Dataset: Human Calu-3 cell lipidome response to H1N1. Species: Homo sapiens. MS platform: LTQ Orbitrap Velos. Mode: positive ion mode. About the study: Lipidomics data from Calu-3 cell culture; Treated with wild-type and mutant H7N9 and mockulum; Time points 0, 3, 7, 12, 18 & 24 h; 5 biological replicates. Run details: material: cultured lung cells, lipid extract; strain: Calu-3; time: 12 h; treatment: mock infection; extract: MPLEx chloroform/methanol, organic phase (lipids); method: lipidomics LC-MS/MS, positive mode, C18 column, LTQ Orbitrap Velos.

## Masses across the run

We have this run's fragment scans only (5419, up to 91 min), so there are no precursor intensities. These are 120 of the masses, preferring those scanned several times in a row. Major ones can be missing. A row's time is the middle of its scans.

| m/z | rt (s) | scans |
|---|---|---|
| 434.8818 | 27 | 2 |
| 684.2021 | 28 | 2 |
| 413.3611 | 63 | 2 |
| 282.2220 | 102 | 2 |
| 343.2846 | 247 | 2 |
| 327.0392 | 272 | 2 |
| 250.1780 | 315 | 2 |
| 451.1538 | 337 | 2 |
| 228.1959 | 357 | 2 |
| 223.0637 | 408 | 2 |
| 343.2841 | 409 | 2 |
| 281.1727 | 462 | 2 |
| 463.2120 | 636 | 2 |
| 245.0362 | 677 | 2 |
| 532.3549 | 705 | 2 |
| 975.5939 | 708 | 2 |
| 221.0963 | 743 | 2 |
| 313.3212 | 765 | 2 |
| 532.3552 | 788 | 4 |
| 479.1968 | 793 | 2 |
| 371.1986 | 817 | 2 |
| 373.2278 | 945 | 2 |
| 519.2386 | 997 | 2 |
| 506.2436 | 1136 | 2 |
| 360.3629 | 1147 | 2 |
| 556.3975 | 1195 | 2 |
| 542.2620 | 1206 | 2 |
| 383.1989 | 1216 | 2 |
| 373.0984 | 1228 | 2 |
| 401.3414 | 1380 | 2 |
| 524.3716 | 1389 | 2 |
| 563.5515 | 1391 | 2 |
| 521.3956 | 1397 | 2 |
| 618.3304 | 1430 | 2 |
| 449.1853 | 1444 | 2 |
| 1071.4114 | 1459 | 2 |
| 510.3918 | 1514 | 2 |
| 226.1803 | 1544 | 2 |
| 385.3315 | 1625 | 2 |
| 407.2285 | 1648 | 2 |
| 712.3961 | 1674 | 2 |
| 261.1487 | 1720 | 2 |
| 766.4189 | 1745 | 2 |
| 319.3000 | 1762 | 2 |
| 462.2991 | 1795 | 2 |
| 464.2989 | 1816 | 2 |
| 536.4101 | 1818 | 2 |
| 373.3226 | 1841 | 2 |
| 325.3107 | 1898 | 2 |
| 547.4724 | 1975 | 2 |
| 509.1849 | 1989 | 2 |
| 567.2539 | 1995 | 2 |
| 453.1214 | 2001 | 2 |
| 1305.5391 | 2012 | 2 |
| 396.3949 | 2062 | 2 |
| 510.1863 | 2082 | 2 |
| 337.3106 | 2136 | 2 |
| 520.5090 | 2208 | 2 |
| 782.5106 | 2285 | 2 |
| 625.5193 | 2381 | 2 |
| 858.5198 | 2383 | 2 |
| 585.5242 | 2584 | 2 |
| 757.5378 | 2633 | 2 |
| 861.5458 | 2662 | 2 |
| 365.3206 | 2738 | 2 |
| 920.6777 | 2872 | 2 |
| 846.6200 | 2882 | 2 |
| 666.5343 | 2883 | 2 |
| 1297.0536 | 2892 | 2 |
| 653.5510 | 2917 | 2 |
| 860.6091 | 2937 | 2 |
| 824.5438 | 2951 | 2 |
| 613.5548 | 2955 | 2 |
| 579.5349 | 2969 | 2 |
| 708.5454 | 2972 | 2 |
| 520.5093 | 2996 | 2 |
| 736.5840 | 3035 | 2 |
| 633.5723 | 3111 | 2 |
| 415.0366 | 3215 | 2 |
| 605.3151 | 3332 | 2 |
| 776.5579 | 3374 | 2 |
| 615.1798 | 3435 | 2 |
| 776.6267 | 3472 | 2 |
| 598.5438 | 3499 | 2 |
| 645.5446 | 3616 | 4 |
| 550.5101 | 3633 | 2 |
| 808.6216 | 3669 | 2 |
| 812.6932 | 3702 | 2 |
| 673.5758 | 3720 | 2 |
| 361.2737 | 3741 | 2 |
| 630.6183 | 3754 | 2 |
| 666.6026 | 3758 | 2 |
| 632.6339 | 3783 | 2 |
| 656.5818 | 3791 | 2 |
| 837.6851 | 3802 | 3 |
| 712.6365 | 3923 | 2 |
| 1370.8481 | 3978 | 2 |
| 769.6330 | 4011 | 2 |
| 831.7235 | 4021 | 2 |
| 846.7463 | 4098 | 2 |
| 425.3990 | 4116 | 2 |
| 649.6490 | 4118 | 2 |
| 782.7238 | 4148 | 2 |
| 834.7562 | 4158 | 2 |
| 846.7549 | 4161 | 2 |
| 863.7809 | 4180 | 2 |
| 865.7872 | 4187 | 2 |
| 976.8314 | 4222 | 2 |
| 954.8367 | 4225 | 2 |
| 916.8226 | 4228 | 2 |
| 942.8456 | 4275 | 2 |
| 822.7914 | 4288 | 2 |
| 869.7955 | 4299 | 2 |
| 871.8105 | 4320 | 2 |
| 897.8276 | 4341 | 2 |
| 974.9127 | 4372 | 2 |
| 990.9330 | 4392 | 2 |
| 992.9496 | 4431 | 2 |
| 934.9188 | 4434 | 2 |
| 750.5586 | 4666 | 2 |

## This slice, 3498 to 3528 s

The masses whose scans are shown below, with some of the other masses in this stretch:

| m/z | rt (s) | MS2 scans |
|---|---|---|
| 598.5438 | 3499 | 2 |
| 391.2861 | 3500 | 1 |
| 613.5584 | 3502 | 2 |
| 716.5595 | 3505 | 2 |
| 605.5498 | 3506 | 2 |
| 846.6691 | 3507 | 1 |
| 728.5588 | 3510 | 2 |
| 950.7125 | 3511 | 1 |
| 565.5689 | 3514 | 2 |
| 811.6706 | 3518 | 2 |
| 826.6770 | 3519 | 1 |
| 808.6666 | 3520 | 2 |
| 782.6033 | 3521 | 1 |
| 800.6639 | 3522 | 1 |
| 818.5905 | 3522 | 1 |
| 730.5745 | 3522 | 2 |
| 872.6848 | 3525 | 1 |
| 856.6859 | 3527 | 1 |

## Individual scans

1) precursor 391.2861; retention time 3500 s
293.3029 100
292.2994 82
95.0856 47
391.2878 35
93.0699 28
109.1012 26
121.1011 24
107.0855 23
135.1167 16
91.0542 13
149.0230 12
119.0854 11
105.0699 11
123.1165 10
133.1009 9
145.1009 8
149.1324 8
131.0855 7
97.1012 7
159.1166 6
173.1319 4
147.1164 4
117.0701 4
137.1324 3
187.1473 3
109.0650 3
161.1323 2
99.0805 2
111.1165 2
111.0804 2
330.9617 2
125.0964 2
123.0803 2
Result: C24H39O4+; most likely C24H38O4 as [M+H]+. No structure assigned. (p = 0.75).
Fragment ions: 91.0542 = C7H7+; 93.0699 = C7H9+; 95.0856 = C7H11+; 97.1012 = C7H13+; 105.0699 = C8H9+; 107.0855 = C8H11+; 109.1012 = C8H13+; 119.0854 = C9H11+; 121.1011 = C9H13+; 123.1165 = C9H15+; 131.0855 = C10H11+; 133.1009 = C10H13+; 135.1167 = C10H15+; 145.1009 = C11H13+; 149.0230 = C8H5O3+; 149.1324 = C11H17+; 159.1166 = C12H15+; 391.2878 = precursor

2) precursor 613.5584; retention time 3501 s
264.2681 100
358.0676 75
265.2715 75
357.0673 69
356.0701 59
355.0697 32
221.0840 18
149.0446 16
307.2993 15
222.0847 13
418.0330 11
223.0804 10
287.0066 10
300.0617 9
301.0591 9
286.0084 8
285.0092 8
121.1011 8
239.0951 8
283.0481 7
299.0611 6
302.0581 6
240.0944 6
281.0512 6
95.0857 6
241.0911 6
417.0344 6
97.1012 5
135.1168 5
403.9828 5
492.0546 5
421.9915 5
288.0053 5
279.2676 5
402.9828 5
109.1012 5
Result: By mass alone: 135.1168 C10H15+, 121.1011 C9H13+, 97.1012 C7H13+, 95.0857 C7H11+.

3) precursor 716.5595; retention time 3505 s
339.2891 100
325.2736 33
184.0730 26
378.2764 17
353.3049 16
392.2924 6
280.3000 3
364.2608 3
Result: C40H79NO7P+; most likely C40H78NO7P as [M+H]+. No structure assigned. (p = 0.98). Likely class: Glycerophospholipids.
Fragment ions: 184.0730 = C5H15NO4P+; 325.2736 = C20H37O3+; 339.2891 = C21H39O3+; 353.3049 = C22H41O3+; 378.2764 = C19H41NO4P+; 392.2924 = C20H43NO4P+

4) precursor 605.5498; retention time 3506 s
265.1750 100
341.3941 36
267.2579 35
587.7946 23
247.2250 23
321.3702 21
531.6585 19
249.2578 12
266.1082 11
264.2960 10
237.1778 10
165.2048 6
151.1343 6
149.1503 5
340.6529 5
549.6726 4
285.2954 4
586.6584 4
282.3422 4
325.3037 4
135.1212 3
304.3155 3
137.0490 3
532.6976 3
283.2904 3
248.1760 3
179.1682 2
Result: Best ion formula, uncertain: C39H73O4+.

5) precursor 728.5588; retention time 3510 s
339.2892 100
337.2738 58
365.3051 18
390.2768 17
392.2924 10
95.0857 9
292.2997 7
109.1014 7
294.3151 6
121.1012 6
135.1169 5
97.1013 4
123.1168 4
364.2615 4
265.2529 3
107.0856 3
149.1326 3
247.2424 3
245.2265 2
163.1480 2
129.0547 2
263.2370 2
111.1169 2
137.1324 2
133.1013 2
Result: C41H79NO7P+; most likely C41H78NO7P as [M+H]+. No structure assigned. (p = 1.00). Likely class: Glycerophospholipids.
Fragment ions: 95.0857 = C7H11+; 97.1013 = C7H13+; 109.1014 = C8H13+; 121.1012 = C9H13+; 123.1168 = C9H15+; 135.1169 = C10H15+; 292.2997 = C20H38N+; 294.3151 = C20H40N+; 337.2738 = C21H37O3+; 339.2892 = C21H39O3+; 365.3051 = C23H41O3+; 390.2768 = C20H41NO4P+; 392.2924 = C20H43NO4P+

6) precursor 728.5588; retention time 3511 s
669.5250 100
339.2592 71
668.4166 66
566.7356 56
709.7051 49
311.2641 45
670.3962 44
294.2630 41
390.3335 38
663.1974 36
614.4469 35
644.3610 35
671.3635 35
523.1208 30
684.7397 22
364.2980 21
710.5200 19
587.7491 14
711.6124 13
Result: Likely the lipid PE O-36:3 (C41H78NO7P, [M+H]+).

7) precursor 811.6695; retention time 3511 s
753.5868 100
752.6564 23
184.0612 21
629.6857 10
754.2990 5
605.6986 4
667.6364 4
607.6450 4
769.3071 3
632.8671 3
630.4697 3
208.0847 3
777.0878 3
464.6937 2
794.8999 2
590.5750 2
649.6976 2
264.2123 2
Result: Likely the lipid SM 42:3;O2 (C47H91N2O6P, [M+H]+). A better scan would help confirm this. (p = 0.72).
Fragment ions: 605.6986 = C43H89+; 753.5868 = C43H82N2O6P+

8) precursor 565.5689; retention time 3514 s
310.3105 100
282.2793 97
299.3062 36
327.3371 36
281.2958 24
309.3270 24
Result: [M+H]+ of C36H72N2O2; a weak lead is N-[2-(hexadecanoylamino)ethyl]octadecanamide, CCCCCCCCCCCCCCCCCC(=O)NCCNC(=O)CCCCCCCCCCCCCCC or something close to it. (p = 0.52). Likely class: Fatty Acyls.
Fragment ions: 281.2958 = C18H37N2+; 282.2793 = C18H36NO+; 299.3062 = C18H39N2O+; 309.3270 = C20H41N2+; 310.3105 = C20H40NO+; 327.3371 = C20H43N2O+
Ranked candidates for C36H72N2O2 [M+H]+: N-[2-(hexadecanoylamino)ethyl]octadecanamide, CCCCCCCCCCCCCCCCCC(=O)NCCNC(=O)CCCCCCCCCCCCCCC 0.44; not listed 0.56

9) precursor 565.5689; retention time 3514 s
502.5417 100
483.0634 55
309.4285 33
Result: Ion formula C36H73N2O2+; adduct and structure open. A better scan would help confirm this.

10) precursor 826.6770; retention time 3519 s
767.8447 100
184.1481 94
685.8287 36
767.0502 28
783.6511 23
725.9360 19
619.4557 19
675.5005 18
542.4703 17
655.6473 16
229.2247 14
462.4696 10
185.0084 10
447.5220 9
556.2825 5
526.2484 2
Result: Best ion formula, uncertain: C48H92NO9+. This ion alone may not settle the call.

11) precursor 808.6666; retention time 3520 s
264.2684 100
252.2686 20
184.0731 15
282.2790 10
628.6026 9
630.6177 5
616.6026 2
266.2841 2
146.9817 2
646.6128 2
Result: [M+H]+ of HexCer 18:1;O2/24:2, C48H89NO8 (rule-based lipid annotation). Double-bond positions are not determined.
Fragment ions: 252.2686 = C17H34N+; 264.2684 = C18H34N+; 282.2790 = C18H36NO+; 628.6026 = C42H78NO2+; 630.6177 = C42H80NO2+

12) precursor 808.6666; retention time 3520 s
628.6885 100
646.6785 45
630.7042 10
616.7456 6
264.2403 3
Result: Ion formula C48H90NO8+; adduct and structure open. (p = 0.98) Likely class: Sphingolipids. A better scan would help confirm this.

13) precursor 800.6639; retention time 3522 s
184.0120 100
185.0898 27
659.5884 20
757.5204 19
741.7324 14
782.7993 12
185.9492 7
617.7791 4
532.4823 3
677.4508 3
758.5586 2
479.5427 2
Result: Tentatively the lipid SM 40:3;O2 (C45H87N2O6P, [M+NH4]+). A better scan would help confirm this. (p = 0.66)

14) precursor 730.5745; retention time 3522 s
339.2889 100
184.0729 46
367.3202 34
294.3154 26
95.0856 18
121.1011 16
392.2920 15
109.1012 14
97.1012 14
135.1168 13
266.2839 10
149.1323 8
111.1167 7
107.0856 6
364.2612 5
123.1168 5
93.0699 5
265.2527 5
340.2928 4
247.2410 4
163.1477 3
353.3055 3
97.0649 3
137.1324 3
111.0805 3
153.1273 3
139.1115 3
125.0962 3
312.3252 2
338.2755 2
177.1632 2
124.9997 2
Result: Ion formula C41H81NO7P+; adduct and structure open. (p = 1.00). Likely class: Glycerophospholipids.
Fragment ions: 93.0699 = C7H9+; 95.0856 = C7H11+; 97.1012 = C7H13+; 107.0856 = C8H11+; 109.1012 = C8H13+; 111.1167 = C8H15+; 121.1011 = C9H13+; 123.1168 = C9H15+; 135.1168 = C10H15+; 149.1323 = C11H17+; 184.0729 = C5H15NO4P+; 265.2527 = C18H33O+; 266.2839 = C18H36N+; 294.3154 = C20H40N+; 339.2889 = C21H39O3+; 364.2612 = C18H39NO4P+; 367.3202 = C23H43O3+; 392.2920 = C20H43NO4P+

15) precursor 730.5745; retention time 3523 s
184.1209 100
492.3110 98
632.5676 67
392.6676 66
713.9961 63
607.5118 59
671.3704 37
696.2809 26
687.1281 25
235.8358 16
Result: Ion formula C41H81NO7P+; adduct and structure open. A better scan would help confirm this.

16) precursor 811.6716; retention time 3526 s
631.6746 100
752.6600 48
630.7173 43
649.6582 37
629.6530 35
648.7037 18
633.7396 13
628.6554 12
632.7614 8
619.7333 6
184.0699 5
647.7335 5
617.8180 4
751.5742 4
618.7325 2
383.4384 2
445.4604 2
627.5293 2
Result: [M+H]+ of SM 42:3;O2, C47H91N2O6P. A better scan would help confirm this. (p = 0.90).
Fragment ions: 631.6746 = C44H87O+; 648.7037 = C44H90NO+; 649.6582 = C42H85N2O2+

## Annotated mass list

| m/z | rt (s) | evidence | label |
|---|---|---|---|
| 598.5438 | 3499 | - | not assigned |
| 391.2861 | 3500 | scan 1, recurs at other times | probably C24H38O4 [M+H]+ (perhaps background, or a peak's tail) |
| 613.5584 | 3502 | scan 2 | not assigned |
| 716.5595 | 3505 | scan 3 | probably C40H78NO7P [M+H]+ |
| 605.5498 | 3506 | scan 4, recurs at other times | tentatively C39H73O4+ (perhaps background, or a peak's tail) |
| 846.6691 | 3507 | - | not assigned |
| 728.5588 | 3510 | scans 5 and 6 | likely PE O-36:3, C41H78NO7P [M+H]+ |
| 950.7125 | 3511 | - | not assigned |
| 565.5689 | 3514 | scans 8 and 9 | tentatively N-[2-(hexadecanoylamino)ethyl]octadecanamide or an isomer, C36H72N2O2 [M+H]+, usually a lab contaminant |
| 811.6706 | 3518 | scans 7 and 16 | likely SM 42:3;O2, C47H91N2O6P [M+H]+ |
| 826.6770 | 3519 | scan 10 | tentatively C48H92NO9+ |
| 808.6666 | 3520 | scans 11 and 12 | HexCer 18:1;O2/24:2, C48H89NO8 [M+H]+ |
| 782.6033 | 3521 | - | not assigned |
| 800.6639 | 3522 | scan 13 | tentatively SM 40:3;O2, C45H87N2O6P [M+NH4]+ |
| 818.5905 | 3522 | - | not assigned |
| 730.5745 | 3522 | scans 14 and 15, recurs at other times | C41H81NO7P+ (perhaps background, or a peak's tail) |
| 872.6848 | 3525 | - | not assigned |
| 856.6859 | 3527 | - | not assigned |